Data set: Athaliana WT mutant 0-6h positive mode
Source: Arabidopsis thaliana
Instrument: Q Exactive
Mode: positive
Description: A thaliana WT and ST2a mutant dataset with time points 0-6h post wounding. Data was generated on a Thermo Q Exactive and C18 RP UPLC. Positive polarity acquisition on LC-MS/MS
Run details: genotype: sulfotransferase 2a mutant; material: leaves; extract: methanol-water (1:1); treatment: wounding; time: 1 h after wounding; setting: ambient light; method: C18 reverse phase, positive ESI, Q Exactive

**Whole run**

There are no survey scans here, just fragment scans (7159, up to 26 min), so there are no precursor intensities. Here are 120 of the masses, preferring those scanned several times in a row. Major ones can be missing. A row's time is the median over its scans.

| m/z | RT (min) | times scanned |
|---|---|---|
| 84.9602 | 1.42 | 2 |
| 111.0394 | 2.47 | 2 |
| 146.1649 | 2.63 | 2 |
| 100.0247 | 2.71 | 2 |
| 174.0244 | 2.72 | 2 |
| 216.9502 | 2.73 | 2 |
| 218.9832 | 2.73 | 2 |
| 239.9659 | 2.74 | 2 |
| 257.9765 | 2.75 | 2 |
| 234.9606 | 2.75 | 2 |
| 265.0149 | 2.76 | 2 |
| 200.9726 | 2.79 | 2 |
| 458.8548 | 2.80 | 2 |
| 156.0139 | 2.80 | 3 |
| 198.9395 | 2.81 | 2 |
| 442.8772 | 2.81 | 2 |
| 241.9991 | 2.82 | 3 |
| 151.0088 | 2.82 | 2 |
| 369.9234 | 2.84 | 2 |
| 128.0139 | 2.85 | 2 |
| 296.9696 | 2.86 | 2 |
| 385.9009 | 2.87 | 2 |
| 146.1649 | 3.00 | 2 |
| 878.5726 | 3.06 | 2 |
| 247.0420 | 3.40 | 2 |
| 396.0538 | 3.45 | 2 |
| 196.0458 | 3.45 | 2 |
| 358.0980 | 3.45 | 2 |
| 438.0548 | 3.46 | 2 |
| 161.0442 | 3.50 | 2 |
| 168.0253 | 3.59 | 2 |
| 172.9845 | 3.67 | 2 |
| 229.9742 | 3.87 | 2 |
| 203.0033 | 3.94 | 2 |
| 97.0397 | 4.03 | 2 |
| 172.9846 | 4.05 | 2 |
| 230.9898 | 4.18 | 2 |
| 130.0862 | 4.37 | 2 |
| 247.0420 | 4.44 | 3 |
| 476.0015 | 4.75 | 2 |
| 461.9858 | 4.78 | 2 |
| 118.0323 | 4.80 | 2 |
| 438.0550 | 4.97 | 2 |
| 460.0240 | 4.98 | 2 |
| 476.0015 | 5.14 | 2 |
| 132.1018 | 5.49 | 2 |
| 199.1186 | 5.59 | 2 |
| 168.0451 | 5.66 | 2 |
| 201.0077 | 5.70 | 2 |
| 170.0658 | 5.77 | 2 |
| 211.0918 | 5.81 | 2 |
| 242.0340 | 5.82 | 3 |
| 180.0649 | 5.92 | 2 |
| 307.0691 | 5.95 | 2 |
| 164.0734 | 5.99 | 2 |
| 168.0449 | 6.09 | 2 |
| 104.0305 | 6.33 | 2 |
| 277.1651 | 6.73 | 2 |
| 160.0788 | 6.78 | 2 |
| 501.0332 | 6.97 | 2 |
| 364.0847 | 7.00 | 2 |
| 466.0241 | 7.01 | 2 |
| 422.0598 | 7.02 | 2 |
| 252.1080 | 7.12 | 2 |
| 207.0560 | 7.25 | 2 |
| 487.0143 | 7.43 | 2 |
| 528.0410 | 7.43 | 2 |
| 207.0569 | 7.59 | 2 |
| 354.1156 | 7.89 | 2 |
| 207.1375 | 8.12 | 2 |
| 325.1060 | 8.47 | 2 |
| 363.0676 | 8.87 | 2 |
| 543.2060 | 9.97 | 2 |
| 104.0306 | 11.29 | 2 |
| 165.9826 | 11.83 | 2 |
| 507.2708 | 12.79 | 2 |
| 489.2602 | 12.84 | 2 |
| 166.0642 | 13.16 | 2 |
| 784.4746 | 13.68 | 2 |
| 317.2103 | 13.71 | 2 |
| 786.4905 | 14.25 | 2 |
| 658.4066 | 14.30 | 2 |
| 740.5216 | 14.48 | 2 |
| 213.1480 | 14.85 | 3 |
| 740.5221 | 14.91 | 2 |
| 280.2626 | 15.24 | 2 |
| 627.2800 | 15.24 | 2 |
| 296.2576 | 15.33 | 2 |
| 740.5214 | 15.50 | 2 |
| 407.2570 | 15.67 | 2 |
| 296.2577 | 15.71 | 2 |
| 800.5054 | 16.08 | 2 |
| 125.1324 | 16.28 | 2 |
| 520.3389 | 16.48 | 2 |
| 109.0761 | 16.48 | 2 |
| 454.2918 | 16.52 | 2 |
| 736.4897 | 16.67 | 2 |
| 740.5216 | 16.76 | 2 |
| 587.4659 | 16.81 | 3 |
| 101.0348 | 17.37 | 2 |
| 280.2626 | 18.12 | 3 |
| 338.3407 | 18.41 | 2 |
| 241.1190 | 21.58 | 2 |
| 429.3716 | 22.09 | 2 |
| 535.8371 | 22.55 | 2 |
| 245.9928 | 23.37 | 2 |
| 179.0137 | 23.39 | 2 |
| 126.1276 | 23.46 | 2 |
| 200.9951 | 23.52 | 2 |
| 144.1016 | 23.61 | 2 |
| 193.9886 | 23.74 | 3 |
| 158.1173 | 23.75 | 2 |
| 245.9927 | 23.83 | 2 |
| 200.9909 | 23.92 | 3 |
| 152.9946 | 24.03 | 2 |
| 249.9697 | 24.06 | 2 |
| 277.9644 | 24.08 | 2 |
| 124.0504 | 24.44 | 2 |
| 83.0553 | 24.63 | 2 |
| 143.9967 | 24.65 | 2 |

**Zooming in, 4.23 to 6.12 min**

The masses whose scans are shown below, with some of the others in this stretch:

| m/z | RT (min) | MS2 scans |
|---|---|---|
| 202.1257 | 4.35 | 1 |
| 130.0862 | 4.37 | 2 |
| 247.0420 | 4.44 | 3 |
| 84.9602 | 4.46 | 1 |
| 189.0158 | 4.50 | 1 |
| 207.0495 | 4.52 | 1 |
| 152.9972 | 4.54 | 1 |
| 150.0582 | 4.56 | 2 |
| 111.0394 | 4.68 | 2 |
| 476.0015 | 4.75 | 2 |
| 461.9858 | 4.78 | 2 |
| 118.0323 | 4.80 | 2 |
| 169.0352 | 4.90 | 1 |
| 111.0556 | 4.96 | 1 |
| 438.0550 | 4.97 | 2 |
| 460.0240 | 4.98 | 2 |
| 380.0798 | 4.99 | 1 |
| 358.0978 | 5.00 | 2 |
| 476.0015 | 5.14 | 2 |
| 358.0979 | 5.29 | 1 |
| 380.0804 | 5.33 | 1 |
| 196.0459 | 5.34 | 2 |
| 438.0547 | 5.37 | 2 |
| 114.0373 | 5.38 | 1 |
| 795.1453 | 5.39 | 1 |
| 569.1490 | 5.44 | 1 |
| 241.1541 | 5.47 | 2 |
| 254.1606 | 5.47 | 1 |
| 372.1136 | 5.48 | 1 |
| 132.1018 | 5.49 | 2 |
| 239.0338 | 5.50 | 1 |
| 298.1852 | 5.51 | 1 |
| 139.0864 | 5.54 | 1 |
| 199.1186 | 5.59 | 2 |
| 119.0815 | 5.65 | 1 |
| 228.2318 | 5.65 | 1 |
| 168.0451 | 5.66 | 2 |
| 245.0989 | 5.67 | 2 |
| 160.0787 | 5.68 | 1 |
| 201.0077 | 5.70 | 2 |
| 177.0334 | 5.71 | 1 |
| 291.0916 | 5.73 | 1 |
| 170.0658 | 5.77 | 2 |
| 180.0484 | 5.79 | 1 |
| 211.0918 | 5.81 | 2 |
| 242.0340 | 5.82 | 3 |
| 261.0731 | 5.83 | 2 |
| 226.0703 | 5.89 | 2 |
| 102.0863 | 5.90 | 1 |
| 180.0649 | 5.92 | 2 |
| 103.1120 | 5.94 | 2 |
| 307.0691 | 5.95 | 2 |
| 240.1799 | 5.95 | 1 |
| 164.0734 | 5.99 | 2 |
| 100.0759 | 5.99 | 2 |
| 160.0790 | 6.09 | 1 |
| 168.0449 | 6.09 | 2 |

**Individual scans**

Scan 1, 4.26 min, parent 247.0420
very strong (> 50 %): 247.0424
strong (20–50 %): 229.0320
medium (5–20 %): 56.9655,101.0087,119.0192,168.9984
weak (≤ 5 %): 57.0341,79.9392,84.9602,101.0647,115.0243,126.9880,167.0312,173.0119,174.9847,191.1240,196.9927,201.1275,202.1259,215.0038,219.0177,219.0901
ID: Likely formula C7H12O8 ([M+Na]+, ion C7H12NaO8+).
Structure candidates for C7H12O8 [M+Na]+, most likely first:
2,3-dihydroxy-3-(3,4,5-trihydroxyoxolan-2-yl)propanoic acid, O=C(O)C(O)C(O)C1OC(O)C(O)C1O, p=0.11
2,3,4,5,6-pentahydroxy-7-oxoheptanoic acid, O=CC(O)C(O)C(O)C(O)C(O)C(=O)O, p=0.09
2,3,4,5-tetrahydroxyheptanedioic acid, O=C(O)CC(O)C(O)C(O)C(O)C(=O)O, p=0.06
not listed, p=0.74

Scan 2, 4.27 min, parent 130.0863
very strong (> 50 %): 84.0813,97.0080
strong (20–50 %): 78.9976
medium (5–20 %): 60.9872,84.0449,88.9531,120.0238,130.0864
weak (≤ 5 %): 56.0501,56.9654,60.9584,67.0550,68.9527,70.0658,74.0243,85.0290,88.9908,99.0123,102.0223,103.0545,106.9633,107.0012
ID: Losses from the precursor: CH2O2 to 84.0813. Composition C6H12NO2+; not identified further. Some main peaks are unassigned, so the spectrum may be mixed.

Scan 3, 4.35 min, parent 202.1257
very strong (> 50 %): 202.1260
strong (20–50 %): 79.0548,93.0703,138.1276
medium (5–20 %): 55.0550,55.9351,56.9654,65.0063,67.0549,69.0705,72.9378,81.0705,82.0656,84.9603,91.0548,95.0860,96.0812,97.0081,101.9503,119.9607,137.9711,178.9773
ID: [M+H]+ of C10H19NOS; probably 9-methanesulfinylnonanenitrile, C[S+]([O-])CCCCCCCCC#N or a near isomer.
Structure candidates for C10H19NOS [M+H]+, most likely first:
9-methanesulfinylnonanenitrile, C[S+]([O-])CCCCCCCCC#N, p=0.34
not listed, p=0.66

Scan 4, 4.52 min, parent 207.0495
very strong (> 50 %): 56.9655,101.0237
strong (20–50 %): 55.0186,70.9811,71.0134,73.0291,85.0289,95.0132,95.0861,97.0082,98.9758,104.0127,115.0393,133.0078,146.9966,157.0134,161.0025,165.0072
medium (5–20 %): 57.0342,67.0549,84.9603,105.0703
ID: Composition C7H11O7+; not identified further. This ion alone may not settle the call. Some main peaks are unassigned, so the spectrum may be mixed.

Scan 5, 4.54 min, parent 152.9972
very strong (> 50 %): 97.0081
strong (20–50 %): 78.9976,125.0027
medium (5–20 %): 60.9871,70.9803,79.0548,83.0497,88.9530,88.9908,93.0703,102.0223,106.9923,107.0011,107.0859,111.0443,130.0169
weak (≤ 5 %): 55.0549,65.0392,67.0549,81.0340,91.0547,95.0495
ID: Likely metal adduct ion.

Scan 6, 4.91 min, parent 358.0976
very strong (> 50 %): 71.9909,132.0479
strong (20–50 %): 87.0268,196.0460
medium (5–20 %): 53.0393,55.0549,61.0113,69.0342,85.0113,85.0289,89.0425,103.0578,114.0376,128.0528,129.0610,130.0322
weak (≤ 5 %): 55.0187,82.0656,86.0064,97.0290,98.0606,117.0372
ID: Losses from the precursor: C6H10O5 to 196.0460. [M+H]+ of C12H23NO7S2; a weak lead is CS(=O)CCCCC(=NO)SC1OC(CO)C(O)C(O)C1O or something close to it. Class: Organooxygen compounds.
Structure candidates for C12H23NO7S2 [M+H]+, most likely first:
CS(=O)CCCCC(=NO)SC1OC(CO)C(O)C(O)C1O, p=0.41
not listed, p=0.59

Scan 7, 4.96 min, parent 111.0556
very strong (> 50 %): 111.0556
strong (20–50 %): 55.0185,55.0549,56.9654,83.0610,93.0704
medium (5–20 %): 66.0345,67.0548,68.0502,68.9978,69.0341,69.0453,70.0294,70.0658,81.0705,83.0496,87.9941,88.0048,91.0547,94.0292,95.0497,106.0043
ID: Losses from the precursor: NH3 to 94.0292, CO to 83.0610, C2H2O to 69.0453, HNCO to 68.0502. Likely formula C5H6N2O ([M+H]+, ion C5H7N2O+).

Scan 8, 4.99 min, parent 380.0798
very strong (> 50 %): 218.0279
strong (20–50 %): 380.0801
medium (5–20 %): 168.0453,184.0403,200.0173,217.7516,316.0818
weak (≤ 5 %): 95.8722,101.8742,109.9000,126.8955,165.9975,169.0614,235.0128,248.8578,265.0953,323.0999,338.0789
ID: Comes out with scan 6, and together they fit one molecule, C12H23NO7S2, as [M+H]+ there and [M+Na]+ here. Losses from the precursor: C6H10O5 to 218.0279. [M+Na]+ of C12H23NO7S2; a weak lead is CS(=O)CCCCC(=NO)SC1OC(CO)C(O)C(O)C1O or something close to it. This ion alone may not settle the call.

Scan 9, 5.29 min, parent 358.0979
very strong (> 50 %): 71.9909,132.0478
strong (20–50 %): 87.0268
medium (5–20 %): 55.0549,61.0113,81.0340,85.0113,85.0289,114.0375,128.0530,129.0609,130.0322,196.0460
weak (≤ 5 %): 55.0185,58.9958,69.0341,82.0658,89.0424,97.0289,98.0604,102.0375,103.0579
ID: Losses from the precursor: C6H10O5 to 196.0460. [M+H]+ of C12H23NO7S2; a weak lead is CS(=O)CCCCC(=NO)SC1OC(CO)C(O)C(O)C1O or something close to it. Class: Organooxygen compounds.
Structure candidates for C12H23NO7S2 [M+H]+, most likely first:
CS(=O)CCCCC(=NO)SC1OC(CO)C(O)C(O)C1O, p=0.41
not listed, p=0.59

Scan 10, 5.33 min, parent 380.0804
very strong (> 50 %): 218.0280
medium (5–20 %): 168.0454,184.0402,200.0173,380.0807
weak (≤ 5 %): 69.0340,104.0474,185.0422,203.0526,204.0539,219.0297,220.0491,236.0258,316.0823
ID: Elutes with scan 9, and the two masses fit one molecule, C12H23NO7S2, as [M+H]+ there and [M+Na]+ here. So this ion is probably C12H23NNaO7S2+.
Structure candidates for C12H23NO7S2 [M+Na]+, most likely first:
CS(=O)CCCCC(=NO)SC1OC(CO)C(O)C(O)C1O, p=0.47
not listed, p=0.53

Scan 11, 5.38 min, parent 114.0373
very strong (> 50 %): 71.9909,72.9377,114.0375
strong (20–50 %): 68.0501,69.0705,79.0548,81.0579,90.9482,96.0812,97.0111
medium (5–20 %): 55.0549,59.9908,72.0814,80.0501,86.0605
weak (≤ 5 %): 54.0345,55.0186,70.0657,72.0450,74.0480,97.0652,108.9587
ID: Losses from the precursor: NH3 to 97.0111, H2S to 80.0501, C3H6 to 71.9909. Likely formula C5H7NS ([M+H]+, ion C5H8NS+).
Structure candidates for C5H7NS [M+H]+, most likely first:
3-Butenyl isothiocyanate, C=CCCN=C=S, p=0.20
1-isothiocyanato-2-methylprop-1-ene, CC(C)=CN=C=S, p=0.12
not listed, p=0.68

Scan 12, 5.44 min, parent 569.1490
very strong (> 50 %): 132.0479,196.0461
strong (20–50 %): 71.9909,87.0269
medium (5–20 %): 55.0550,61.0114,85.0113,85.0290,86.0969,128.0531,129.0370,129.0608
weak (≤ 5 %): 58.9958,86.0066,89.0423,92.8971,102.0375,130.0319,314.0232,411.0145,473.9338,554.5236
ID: Fragments with one fitting formula: 86.0969 C5H12N+, 85.0290 C4H5O2+, 55.0550 C4H7+.

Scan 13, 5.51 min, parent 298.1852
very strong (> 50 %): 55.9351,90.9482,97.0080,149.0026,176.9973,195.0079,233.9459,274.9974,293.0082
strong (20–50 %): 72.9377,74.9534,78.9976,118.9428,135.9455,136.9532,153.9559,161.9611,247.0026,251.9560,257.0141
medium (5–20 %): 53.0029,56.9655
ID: No confident match or formula.

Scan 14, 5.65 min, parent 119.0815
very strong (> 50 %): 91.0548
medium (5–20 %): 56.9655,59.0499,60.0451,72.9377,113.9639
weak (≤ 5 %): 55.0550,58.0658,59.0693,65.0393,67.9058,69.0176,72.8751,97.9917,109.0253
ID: Ion formula probably C4H11N2O2+. Some main peaks are unassigned, so the spectrum may be mixed.

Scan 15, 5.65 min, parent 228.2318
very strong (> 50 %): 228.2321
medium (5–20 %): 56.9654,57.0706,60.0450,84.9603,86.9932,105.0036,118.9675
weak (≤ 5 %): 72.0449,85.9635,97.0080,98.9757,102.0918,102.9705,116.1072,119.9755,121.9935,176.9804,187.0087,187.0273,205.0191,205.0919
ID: Likely formula C14H29NO ([M+H]+, ion C14H30NO+).

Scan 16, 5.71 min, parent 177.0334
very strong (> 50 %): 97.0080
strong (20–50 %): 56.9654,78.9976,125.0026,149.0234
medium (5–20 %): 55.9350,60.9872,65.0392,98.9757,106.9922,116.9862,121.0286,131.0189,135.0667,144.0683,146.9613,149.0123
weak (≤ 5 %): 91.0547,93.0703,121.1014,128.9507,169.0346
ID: Likely calcium adduct ion: CaC7H9N2O+.

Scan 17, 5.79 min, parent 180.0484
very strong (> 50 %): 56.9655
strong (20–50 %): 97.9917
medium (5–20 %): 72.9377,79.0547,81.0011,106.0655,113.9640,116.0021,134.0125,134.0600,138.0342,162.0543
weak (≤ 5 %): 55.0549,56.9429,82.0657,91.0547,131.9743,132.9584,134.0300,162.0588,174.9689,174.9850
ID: Fragments with one fitting formula: 106.0655 C7H8N+, 79.0547 C6H7+.

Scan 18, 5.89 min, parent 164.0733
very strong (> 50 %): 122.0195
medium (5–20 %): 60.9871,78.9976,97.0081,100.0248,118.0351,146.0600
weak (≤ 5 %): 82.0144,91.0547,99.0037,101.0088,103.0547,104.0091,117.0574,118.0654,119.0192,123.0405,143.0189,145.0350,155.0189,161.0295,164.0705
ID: Ion formula probably C6H14NO2S+. This ion alone may not settle the call. Some main peaks are unassigned, so the spectrum may be mixed.

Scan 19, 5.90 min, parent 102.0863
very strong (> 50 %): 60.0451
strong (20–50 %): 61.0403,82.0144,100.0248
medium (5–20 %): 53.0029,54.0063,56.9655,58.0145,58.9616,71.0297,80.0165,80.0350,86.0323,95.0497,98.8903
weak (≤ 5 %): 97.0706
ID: Unassigned.

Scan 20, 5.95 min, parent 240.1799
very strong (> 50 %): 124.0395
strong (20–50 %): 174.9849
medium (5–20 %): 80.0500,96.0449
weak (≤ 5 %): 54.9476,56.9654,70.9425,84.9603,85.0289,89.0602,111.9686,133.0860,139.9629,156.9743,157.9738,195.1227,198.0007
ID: Ion formula probably C10H26NO5+. This scan alone may not settle the call.

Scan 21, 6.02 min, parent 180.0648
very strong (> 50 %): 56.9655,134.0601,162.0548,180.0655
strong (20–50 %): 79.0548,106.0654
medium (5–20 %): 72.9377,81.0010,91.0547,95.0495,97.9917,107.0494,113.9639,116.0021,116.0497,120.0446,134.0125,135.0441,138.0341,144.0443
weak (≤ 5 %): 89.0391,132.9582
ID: Composition C9H10NO3+; not identified further. Possibly formed in the source.

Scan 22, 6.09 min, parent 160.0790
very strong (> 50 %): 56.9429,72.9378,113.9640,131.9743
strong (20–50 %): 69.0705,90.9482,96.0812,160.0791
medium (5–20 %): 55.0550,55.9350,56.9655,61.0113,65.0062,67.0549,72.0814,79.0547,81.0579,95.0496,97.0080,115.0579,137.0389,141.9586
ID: Ion formula probably C7H14NOS+. Some main peaks are unassigned, so the spectrum may be mixed.

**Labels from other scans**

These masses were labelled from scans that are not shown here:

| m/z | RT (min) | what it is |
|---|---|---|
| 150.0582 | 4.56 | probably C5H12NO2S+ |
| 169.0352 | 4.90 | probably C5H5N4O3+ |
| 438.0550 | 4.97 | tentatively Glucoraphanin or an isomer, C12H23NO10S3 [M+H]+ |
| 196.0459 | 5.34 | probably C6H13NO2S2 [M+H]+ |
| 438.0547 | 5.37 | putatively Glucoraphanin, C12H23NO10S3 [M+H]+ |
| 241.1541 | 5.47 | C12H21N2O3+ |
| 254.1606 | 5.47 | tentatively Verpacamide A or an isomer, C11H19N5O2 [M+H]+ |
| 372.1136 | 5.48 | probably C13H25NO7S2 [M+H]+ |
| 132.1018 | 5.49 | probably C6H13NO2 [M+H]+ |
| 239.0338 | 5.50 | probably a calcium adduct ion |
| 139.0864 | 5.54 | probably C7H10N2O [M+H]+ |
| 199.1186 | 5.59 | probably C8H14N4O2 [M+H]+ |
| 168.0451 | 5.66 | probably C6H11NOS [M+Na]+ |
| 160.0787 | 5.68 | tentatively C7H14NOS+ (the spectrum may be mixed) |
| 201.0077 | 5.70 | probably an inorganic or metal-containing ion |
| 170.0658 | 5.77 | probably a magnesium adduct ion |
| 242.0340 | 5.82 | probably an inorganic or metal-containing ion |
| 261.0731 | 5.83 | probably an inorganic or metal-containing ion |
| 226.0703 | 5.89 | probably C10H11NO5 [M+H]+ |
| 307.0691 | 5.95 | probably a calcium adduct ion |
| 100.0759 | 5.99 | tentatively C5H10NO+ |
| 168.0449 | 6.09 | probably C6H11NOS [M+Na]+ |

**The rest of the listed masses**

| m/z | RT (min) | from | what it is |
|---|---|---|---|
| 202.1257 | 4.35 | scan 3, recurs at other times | likely 9-methanesulfinylnonanenitrile or an isomer, C10H19NOS [M+H]+ (perhaps background, or a peak's tail) |
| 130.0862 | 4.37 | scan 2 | probably C6H12NO2+ (the spectrum may be mixed) |
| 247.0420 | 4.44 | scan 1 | probably C7H12O8 [M+Na]+ |
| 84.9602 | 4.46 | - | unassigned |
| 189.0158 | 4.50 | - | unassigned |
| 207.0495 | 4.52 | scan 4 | probably C7H11O7+ (the spectrum may be mixed) |
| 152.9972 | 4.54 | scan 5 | probably a metal adduct ion |
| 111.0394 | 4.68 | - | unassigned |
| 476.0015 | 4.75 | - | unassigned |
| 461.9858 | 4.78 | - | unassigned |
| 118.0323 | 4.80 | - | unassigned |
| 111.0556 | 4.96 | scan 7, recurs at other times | probably C5H6N2O [M+H]+ (perhaps background, or a peak's tail) |
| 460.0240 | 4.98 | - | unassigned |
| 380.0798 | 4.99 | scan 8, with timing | probably [M+Na]+ of the molecule that gives 358.0978 (tentatively CS(=O)CCCCC(=NO)SC1OC(CO)C(O)C(O)C1O or an isomer) |
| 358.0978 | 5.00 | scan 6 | tentatively CS(=O)CCCCC(=NO)SC1OC(CO)C(O)C(O)C1O or an isomer, C12H23NO7S2 [M+H]+ |
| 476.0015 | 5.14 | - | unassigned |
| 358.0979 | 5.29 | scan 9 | tentatively CS(=O)CCCCC(=NO)SC1OC(CO)C(O)C(O)C1O or an isomer, C12H23NO7S2 [M+H]+ |
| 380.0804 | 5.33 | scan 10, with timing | probably [M+Na]+ of the molecule that gives 358.0979 (tentatively CS(=O)CCCCC(=NO)SC1OC(CO)C(O)C(O)C1O or an isomer) |
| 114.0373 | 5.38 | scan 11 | probably C5H7NS [M+H]+ |
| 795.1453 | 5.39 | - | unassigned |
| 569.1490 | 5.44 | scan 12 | unassigned |
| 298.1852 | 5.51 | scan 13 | unassigned |
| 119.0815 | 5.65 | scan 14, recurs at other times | tentatively C4H11N2O2+ (the spectrum may be mixed) (perhaps background, or a peak's tail) |
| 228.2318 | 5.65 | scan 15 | probably C14H29NO [M+H]+ |
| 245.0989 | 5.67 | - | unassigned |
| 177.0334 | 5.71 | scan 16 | probably a calcium adduct ion |
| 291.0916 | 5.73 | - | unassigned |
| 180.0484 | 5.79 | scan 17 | unassigned |
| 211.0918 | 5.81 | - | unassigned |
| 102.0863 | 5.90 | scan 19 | unassigned |
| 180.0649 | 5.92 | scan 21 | C9H10NO3+ |
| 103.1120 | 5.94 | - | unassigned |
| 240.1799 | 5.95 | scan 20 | tentatively C10H26NO5+ |
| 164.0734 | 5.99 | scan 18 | tentatively C6H14NO2S+ (the spectrum may be mixed) |
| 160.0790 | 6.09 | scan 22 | tentatively C7H14NOS+ (the spectrum may be mixed) |

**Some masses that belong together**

- At 5.00 min, 2 masses probably come from one molecule, tentatively CS(=O)CCCCC(=NO)SC1OC(CO)C(O)C(O)C1O or an isomer (C12H23NO7S2): 358.0978 [M+H]+ and 380.0798 [M+Na]+.
- At 5.29 min, 2 masses probably come from one molecule, tentatively CS(=O)CCCCC(=NO)SC1OC(CO)C(O)C(O)C1O or an isomer (C12H23NO7S2): 358.0979 [M+H]+ and 380.0804 [M+Na]+.